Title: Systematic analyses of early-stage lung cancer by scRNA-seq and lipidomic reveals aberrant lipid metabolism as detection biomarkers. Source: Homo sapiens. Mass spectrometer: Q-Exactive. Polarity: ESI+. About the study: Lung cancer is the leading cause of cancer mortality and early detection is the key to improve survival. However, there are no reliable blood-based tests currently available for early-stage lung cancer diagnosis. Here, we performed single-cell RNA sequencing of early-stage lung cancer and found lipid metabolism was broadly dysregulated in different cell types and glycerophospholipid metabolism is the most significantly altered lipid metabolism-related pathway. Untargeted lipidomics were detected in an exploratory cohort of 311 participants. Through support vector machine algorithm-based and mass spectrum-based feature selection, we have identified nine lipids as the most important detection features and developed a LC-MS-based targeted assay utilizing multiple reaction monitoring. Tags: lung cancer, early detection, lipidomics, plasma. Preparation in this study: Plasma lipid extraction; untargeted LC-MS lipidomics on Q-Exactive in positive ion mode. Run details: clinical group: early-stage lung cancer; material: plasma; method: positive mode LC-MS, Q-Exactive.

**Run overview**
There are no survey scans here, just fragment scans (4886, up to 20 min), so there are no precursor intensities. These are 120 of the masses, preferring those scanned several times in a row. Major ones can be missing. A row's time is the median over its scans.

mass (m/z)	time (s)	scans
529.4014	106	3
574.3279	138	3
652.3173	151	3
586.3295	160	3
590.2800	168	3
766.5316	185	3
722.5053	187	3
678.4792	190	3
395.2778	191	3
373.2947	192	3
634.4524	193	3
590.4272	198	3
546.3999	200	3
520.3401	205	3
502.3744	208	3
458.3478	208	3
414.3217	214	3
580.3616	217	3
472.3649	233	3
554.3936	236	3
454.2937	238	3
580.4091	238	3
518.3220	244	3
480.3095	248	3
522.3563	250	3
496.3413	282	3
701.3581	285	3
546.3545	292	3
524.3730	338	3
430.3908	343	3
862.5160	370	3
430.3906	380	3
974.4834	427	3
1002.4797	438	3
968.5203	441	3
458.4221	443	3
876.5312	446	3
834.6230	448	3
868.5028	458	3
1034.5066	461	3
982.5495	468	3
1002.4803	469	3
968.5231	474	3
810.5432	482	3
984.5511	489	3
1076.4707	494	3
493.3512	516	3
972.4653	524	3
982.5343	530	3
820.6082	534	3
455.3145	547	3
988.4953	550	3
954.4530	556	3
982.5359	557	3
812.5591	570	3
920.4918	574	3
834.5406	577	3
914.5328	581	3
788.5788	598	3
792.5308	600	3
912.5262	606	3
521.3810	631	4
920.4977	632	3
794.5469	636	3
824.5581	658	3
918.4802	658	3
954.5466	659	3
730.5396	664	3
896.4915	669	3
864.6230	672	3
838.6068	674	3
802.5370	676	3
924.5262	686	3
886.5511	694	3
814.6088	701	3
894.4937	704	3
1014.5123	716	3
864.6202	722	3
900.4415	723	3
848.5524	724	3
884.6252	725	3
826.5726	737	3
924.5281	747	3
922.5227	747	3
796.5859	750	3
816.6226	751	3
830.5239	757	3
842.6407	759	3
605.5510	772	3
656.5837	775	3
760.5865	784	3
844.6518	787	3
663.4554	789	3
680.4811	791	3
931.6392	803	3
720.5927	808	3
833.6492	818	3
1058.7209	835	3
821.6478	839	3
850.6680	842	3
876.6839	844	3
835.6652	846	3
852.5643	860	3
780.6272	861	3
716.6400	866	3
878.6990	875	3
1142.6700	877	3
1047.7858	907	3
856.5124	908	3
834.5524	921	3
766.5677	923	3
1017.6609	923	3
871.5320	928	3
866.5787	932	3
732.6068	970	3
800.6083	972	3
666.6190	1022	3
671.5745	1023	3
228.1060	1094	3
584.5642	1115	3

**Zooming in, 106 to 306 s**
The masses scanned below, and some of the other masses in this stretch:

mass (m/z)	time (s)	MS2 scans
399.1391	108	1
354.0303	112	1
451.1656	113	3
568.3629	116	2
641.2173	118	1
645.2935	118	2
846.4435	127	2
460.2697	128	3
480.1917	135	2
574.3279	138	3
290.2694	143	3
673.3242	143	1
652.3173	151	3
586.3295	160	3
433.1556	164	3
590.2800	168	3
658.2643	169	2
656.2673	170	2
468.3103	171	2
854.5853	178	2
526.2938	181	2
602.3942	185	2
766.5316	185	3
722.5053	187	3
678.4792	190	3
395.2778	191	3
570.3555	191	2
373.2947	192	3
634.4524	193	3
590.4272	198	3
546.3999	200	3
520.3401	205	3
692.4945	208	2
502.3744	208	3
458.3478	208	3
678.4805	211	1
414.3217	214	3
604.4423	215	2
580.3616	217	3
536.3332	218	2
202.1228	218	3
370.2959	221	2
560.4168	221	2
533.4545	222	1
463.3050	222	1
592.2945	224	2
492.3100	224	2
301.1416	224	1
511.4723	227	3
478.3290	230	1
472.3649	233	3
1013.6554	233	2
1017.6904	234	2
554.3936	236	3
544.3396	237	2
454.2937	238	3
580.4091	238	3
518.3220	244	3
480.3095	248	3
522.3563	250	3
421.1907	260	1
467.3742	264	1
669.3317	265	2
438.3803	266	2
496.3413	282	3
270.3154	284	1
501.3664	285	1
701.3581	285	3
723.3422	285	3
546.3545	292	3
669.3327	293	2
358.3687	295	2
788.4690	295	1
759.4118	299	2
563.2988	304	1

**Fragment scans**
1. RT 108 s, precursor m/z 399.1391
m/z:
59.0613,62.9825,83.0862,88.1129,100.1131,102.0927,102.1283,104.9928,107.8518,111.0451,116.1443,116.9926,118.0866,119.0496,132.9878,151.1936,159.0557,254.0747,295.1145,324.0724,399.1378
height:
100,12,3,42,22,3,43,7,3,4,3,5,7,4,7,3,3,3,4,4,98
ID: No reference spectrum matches. Ranked ion formulas (unconfirmed): C17H23N2O9+ 0.13. Small ions: 118.0866 C5H12NO2+, 102.1283 C6H16N+, 100.1131 C6H14N+, 88.1129 C5H14N+, 59.0613 C2H7N2+.

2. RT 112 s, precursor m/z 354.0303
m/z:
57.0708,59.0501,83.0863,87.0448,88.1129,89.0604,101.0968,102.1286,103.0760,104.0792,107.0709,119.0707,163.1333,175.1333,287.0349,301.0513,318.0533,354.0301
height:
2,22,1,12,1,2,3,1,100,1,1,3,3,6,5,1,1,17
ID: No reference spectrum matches. No formula scored well. Small ions: 87.0448 C4H7O2+, 59.0501 C3H7O+.

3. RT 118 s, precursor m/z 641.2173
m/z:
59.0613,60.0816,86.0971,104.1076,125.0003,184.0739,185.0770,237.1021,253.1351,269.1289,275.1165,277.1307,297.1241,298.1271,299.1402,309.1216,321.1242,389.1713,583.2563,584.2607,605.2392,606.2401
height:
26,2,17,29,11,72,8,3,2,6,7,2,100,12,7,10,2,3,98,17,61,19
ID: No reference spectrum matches. No formula scored well. Small ions: 104.1076 C5H14NO+, 86.0971 C5H12N+, 59.0613 C2H7N2+. Often a marker: 104.1076 (choline); isomers are possible.

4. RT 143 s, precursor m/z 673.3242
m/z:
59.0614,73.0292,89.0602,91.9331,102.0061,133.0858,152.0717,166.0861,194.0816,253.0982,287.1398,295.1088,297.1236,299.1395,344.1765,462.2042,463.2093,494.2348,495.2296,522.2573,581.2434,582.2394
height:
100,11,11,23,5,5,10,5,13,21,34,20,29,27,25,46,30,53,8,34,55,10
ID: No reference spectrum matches. No formula scored well. Small ions: 89.0602 C4H9O2+, 73.0292 C3H5O2+, 59.0614 C2H7N2+.

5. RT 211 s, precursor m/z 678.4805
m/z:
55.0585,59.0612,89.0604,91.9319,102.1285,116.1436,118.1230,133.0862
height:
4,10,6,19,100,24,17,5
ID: Tentative composition C35H68NO11+. This scan alone may not settle the call. Estimated probability 0.75.
Annotated peaks:
  89.0604 = C4H9O2+
  133.0862 = C6H13O3+

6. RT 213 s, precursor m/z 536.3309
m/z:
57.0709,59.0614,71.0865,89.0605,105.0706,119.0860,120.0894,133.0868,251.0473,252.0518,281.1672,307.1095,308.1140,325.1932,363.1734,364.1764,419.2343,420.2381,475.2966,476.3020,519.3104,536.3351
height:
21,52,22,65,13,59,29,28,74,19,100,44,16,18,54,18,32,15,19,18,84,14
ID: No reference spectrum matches. No formula scored well. Small ions: 119.0860 C9H11+, 105.0706 C8H9+, 89.0605 C4H9O2+, 71.0865 C5H11+, 59.0614 C2H7N2+, 57.0709 C4H9+. Often a marker: 89.0605 (polyethylene glycol unit); isomers are possible.

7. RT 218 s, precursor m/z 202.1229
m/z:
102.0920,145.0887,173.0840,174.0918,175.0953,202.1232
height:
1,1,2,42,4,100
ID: Tentatively 6-ethoxy-2,4-dimethylquinoline, CCOc1ccc2nc(C)cc(C)c2c1 (C13H15NO, [M+H]+). Estimated probability 0.67. Class: Quinolines and derivatives.
Chance of each structure for C13H15NO [M+H]+:
  6-ethoxy-2,4-dimethylquinoline, CCOc1ccc2nc(C)cc(C)c2c1 67%
  not listed 33%
Annotated peaks:
  174.0918 = C11H12NO+ (loss of C2H4)
  202.1232 = C13H16NO+ (precursor)

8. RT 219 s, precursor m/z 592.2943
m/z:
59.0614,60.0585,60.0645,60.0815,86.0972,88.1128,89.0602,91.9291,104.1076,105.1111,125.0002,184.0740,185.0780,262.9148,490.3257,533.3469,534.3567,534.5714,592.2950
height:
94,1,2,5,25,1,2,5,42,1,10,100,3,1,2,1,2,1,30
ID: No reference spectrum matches. No formula scored well. Small ions: 104.1076 C5H14NO+, 86.0972 C5H12N+, 59.0614 C2H7N2+. Often a marker: 104.1076 (choline); isomers are possible.

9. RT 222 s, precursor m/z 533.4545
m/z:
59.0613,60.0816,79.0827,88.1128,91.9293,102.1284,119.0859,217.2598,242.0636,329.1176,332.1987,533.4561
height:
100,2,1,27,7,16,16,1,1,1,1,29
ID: Composition C32H62NaO4+; not identified further. Another ion of the same compound would help confirm this. Much of the strong signal is not assigned to this ion.

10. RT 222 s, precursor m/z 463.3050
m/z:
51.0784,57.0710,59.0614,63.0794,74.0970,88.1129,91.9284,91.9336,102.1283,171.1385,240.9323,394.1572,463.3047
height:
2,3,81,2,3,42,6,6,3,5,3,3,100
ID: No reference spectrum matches. No formula scored well. Small ions: 88.1129 C5H14N+, 59.0614 C2H7N2+.

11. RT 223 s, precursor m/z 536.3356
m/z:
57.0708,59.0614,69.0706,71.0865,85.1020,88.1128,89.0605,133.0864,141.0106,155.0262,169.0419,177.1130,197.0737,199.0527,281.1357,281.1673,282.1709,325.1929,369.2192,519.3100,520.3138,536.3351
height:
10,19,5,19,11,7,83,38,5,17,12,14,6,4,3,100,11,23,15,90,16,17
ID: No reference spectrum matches. Ranked ion formulas (unconfirmed): C28H46N3O7+ 0.38. Precursor loses NH3 to 519.3100. Small ions: 89.0605 C4H9O2+, 88.1128 C5H14N+, 85.1020 C6H13+, 71.0865 C5H11+, 59.0614 C2H7N2+, 57.0708 C4H9+. Often a marker: 89.0605 (polyethylene glycol unit); isomers are possible.

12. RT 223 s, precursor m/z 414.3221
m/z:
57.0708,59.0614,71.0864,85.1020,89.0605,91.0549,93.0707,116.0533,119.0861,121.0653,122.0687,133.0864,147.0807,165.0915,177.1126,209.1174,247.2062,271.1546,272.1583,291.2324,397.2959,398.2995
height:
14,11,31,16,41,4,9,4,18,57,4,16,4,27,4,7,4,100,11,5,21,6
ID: Likely formula C23H40O5 ([M+NH4]+, ion C23H44NO5+). Estimated probability 0.96.
Annotated peaks:
  57.0708 = C4H9+
  71.0864 = C5H11+
  85.1020 = C6H13+
  93.0707 = C7H9+
  119.0861 = C9H11+
  121.0653 = C8H9O+
  147.0807 = C10H11O+
  165.0915 = C10H13O2+
  209.1174 = C12H17O3+
  271.1546 = C14H23O5+
  397.2959 = C23H41O5+ (loss of NH3)

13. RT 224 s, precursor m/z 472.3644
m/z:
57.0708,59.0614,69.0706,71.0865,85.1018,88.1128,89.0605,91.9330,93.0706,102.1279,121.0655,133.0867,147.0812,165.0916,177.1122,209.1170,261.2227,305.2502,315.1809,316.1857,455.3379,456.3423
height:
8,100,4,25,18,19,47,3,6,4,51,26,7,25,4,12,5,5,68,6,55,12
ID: Likely formula C26H46O6 ([M+NH4]+, ion C26H50NO6+). Estimated probability 0.74.
Annotated peaks:
  57.0708 = C4H9+
  71.0865 = C5H11+
  85.1018 = C6H13+
  93.0706 = C7H9+
  121.0655 = C8H9O+
  147.0812 = C10H11O+
  165.0916 = C10H13O2+
  209.1170 = C12H17O3+
  315.1809 = C16H27O6+
  455.3379 = C26H47O6+ (loss of NH3)

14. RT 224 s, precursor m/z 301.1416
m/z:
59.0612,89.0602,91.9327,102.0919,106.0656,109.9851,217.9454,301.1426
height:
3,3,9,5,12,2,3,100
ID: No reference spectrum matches. No formula scored well. Small ions: 106.0656 C7H8N+, 89.0602 C4H9O2+, 59.0612 C2H7N2+. Often a marker: 89.0602 (polyethylene glycol unit); isomers are possible.

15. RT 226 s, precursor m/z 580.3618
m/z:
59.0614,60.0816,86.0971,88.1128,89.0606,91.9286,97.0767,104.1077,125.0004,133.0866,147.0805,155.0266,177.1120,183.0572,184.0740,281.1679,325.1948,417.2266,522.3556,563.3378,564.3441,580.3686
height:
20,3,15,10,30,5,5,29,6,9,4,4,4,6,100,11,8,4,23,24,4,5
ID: Tentative composition C28H55NO9P+. Estimated probability 0.70. Class: Glycerophospholipids.
Annotated peaks:
  86.0971 = C5H12N+
  88.1128 = C5H14N+
  89.0606 = C4H9O2+
  104.1077 = C5H14NO+
  125.0004 = C2H6O4P+
  133.0866 = C6H13O3+
  184.0740 = C5H15NO4P+
  417.2266 = C17H38O9P+
  522.3556 = C26H53NO7P+ (loss of C2H2O2)
  563.3378 = C28H52O9P+ (loss of NH3)
  580.3686 = C28H55NO9P+ (precursor)

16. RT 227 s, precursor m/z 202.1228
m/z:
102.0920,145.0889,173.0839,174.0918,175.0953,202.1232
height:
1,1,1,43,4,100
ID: Tentatively 6-ethoxy-2,4-dimethylquinoline, CCOc1ccc2nc(C)cc(C)c2c1 (C13H15NO, [M+H]+). Estimated probability 0.67. Class: Quinolines and derivatives.
Chance of each structure for C13H15NO [M+H]+:
  6-ethoxy-2,4-dimethylquinoline, CCOc1ccc2nc(C)cc(C)c2c1 67%
  not listed 33%
Annotated peaks:
  174.0918 = C11H12NO+ (loss of C2H4)
  202.1232 = C13H16NO+ (precursor)

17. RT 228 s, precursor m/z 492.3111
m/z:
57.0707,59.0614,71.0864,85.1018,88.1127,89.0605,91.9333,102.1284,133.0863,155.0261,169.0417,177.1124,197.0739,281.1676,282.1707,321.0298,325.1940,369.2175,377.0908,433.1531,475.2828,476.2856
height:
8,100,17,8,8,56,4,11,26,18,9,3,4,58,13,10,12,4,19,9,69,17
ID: Tentative composition C25H47ClNO6+.

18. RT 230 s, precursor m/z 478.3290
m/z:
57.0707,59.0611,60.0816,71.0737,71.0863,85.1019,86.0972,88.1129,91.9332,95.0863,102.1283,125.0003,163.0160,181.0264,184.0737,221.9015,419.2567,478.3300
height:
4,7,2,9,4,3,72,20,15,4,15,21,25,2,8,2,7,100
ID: Probably LPC 16:0, C24H50NO7P, as [M+H-H2O]+. Estimated probability 0.78.
Annotated peaks:
  57.0707 = C4H9+
  71.0863 = C5H11+
  86.0972 = C5H12N+
  88.1129 = C5H14N+
  95.0863 = C7H11+
  102.1283 = C6H16N+
  125.0003 = C2H6O4P+
  163.0160 = C5H8O4P+
  184.0737 = C5H15NO4P+
  419.2567 = C21H40O6P+ (loss of C3H9N)
  478.3300 = C24H49NO6P+ (precursor)

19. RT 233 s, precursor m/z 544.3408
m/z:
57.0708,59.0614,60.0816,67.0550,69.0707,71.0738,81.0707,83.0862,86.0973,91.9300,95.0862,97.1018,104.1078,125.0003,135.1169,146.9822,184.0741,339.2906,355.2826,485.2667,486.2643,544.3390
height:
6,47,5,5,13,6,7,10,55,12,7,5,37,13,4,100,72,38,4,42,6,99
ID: Tentative composition C26H52NNaO7P+. Estimated probability 0.81. Class: Glycerophospholipids.
Annotated peaks:
  57.0708 = C4H9+
  60.0816 = C3H10N+
  67.0550 = C5H7+
  69.0707 = C5H9+
  81.0707 = C6H9+
  83.0862 = C6H11+
  86.0973 = C5H12N+
  95.0862 = C7H11+
  97.1018 = C7H13+
  104.1078 = C5H14NO+
  146.9822 = C2H5NaO4P+
  485.2667 = C23H43NaO7P+ (loss of C3H9N)
  486.2643 = C22H42NNaO7P+ (loss of C4H10)
  544.3390 = C26H52NNaO7P+ (precursor)

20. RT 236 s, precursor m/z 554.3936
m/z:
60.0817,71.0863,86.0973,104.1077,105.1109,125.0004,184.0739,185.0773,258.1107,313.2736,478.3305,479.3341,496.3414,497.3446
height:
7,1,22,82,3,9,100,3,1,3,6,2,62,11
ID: Likely formula C26H53N2O7P ([M+NH4]+, ion C26H57N3O7P+). Estimated probability 0.72.
Annotated peaks:
  60.0817 = C3H10N+
  86.0973 = C5H12N+
  104.1077 = C5H14NO+
  125.0004 = C2H6O4P+
  478.3305 = C24H49NO6P+ (loss of C2H8N2O)
  496.3414 = C24H51NO7P+ (loss of C2H6N2)

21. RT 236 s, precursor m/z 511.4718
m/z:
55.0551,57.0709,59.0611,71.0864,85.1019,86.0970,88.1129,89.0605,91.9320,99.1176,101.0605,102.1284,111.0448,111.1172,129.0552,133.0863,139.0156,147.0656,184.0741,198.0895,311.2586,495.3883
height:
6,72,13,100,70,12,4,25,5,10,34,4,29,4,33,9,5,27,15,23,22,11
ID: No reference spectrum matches. No formula scored well. Small ions: 99.1176 C7H15+, 89.0605 C4H9O2+, 86.0970 C5H12N+, 85.1019 C6H13+, 71.0864 C5H11+, 59.0611 C2H7N2+, 57.0709 C4H9+, 55.0551 C4H7+. Often a marker: 89.0605 (polyethylene glycol unit); isomers are possible.

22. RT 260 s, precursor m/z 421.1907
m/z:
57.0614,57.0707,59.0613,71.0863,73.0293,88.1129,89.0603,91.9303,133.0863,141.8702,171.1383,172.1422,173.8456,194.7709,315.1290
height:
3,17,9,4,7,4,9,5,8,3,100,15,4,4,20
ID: Tentative composition C21H35Cl2O4+. Another ion of the same compound would help confirm this. Estimated probability 0.86.
Annotated peaks:
  57.0707 = C4H9+
  71.0863 = C5H11+
  73.0293 = C3H5O2+
  171.1383 = C10H19O2+
  315.1290 = C17H25Cl2O+

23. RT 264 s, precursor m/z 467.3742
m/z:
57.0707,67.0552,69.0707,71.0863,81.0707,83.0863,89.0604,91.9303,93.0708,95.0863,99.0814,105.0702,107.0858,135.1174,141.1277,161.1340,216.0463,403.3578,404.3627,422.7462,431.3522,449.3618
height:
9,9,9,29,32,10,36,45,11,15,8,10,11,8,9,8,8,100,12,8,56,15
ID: Tentative composition C28H51O5+. This scan alone may not settle the call. Estimated probability 0.70.
Annotated peaks:
  57.0707 = C4H9+
  67.0552 = C5H7+
  69.0707 = C5H9+
  71.0863 = C5H11+
  81.0707 = C6H9+
  83.0863 = C6H11+
  93.0708 = C7H9+
  95.0863 = C7H11+
  99.0814 = C6H11O+
  105.0702 = C8H9+
  107.0858 = C8H11+
  135.1174 = C10H15+
  141.1277 = C9H17O+
  161.1340 = C12H17+
  403.3578 = C27H47O2+ (loss of CH2O2 + H2O)
  431.3522 = C28H47O3+ (loss of 2 H2O)
  449.3618 = C28H49O4+ (loss of H2O)

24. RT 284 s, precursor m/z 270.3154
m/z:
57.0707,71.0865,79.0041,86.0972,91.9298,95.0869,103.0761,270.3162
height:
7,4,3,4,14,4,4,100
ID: Composition C18H40N+; not identified further.

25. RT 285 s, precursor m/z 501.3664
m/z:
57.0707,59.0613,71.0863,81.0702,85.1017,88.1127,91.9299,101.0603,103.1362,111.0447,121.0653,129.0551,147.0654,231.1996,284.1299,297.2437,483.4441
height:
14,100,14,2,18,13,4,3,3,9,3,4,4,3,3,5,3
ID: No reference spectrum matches. Ranked ion formulas (unconfirmed): C25H49N4O6+ 0.10. Small ions: 88.1127 C5H14N+, 85.1017 C6H13+, 71.0863 C5H11+, 59.0613 C2H7N2+, 57.0707 C4H9+.

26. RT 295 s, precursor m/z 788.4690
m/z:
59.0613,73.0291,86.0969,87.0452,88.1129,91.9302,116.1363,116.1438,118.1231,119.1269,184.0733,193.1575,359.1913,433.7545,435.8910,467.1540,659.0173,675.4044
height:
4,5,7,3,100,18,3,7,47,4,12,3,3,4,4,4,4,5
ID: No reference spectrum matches. No formula scored well. Small ions: 118.1231 C6H16NO+, 116.1438 C7H18N+, 88.1129 C5H14N+, 86.0969 C5H12N+, 73.0291 C3H5O2+.

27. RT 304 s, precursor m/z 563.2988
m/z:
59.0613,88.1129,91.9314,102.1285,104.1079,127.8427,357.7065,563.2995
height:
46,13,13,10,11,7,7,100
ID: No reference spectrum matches. No formula scored well. Small ions: 104.1079 C5H14NO+, 102.1285 C6H16N+, 88.1129 C5H14N+, 59.0613 C2H7N2+. Often a marker: 104.1079 (choline); isomers are possible.

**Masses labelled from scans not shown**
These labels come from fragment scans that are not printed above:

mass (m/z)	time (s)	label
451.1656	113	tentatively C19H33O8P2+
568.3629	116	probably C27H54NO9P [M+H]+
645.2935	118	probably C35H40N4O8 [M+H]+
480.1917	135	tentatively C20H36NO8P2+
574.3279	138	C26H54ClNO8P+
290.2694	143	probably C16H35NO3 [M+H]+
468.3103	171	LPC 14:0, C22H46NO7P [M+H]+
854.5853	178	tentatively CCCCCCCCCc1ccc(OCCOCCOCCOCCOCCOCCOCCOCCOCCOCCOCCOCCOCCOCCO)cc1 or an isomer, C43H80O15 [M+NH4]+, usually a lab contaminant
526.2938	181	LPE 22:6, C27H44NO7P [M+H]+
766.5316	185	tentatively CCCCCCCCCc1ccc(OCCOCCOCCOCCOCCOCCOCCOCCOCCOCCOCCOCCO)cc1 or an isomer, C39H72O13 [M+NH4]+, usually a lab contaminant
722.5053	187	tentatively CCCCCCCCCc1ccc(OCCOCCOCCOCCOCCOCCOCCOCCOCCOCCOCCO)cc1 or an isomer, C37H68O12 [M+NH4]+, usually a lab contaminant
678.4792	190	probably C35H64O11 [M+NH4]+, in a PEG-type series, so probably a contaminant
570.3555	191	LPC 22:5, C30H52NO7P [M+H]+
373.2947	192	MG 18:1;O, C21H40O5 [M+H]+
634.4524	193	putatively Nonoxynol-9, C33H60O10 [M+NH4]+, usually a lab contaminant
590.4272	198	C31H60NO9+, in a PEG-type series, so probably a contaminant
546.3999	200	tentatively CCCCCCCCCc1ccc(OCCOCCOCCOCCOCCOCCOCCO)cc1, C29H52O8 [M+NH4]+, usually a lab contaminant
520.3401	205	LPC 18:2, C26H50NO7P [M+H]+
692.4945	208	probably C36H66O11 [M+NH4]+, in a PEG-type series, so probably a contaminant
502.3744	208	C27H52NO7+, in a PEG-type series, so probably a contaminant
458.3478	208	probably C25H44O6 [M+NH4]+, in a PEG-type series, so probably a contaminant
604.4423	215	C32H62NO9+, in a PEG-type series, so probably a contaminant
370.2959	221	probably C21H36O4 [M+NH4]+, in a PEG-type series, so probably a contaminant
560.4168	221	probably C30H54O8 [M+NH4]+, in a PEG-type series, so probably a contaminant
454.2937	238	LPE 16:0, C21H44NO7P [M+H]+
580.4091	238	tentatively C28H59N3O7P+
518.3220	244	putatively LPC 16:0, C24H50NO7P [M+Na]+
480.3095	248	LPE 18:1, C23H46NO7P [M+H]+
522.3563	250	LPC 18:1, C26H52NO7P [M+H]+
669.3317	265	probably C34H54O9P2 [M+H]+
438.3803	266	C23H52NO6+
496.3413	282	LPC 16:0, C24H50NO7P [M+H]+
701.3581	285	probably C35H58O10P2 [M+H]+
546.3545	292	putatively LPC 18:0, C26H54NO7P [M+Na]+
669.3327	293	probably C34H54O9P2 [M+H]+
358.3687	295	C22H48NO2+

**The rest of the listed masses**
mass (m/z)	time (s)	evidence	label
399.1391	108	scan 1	no label
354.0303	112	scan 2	no label
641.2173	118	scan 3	no label
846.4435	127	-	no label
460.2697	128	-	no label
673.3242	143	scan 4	no label
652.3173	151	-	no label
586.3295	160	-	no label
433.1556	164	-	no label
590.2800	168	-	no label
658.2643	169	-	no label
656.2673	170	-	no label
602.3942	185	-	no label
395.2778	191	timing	probably [M+Na]+ of the molecule that gives 373.2947 (MG 18:1;O)
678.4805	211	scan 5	tentatively C35H68NO11+, in a PEG-type series, so probably a contaminant
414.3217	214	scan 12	probably C23H40O5 [M+NH4]+, in a PEG-type series, so probably a contaminant
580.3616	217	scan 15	tentatively C28H55NO9P+, in a PEG-type series, so probably a contaminant
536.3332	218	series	probably an ethoxylated polymer, one of a series 44.026 Da apart in neutral mass
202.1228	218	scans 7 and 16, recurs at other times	tentatively 6-ethoxy-2,4-dimethylquinoline, C13H15NO [M+H]+ (perhaps background, or a peak's tail)
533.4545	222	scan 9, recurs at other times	probably C32H62NaO4+ (the spectrum may be mixed) (perhaps background, or a peak's tail)
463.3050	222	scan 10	no label
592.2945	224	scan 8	no label
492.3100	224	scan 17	tentatively C25H47ClNO6+, in a PEG-type series, so probably a contaminant
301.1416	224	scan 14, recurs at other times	no label (perhaps background, or a peak's tail)
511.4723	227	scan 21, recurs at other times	no label (perhaps background, or a peak's tail)
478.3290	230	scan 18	likely LPC 16:0, C24H50NO7P [M+H-H2O]+
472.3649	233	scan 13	probably C26H46O6 [M+NH4]+, in a PEG-type series, so probably a contaminant
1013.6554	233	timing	probably [2M+Na]+ of the molecule that gives 478.3290 (likely LPC 16:0)
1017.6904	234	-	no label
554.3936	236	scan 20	probably C26H53N2O7P [M+NH4]+
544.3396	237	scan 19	tentatively C26H52NNaO7P+
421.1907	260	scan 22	tentatively C21H35Cl2O4+
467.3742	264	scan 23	tentatively C28H51O5+
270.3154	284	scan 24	probably C18H40N+
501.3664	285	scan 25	no label
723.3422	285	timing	probably [M+Na]+ of the molecule that gives 701.3581 (C35H58O10P2)
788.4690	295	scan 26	no label
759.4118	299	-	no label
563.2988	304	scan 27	no label

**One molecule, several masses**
- At 192 s, 2 masses probably come from one molecule, MG 18:1;O (C21H40O5): 373.2947 [M+H]+ and 395.2778 [M+Na]+.
- At 230 s, 2 masses probably come from one molecule, likely LPC 16:0 (C24H50NO7P): 478.3290 [M+H-H2O]+ and 1013.6554 [2M+Na]+.
- At 285 s, 2 masses probably come from one molecule, C35H58O10P2: 701.3581 [M+H]+ and 723.3422 [M+Na]+.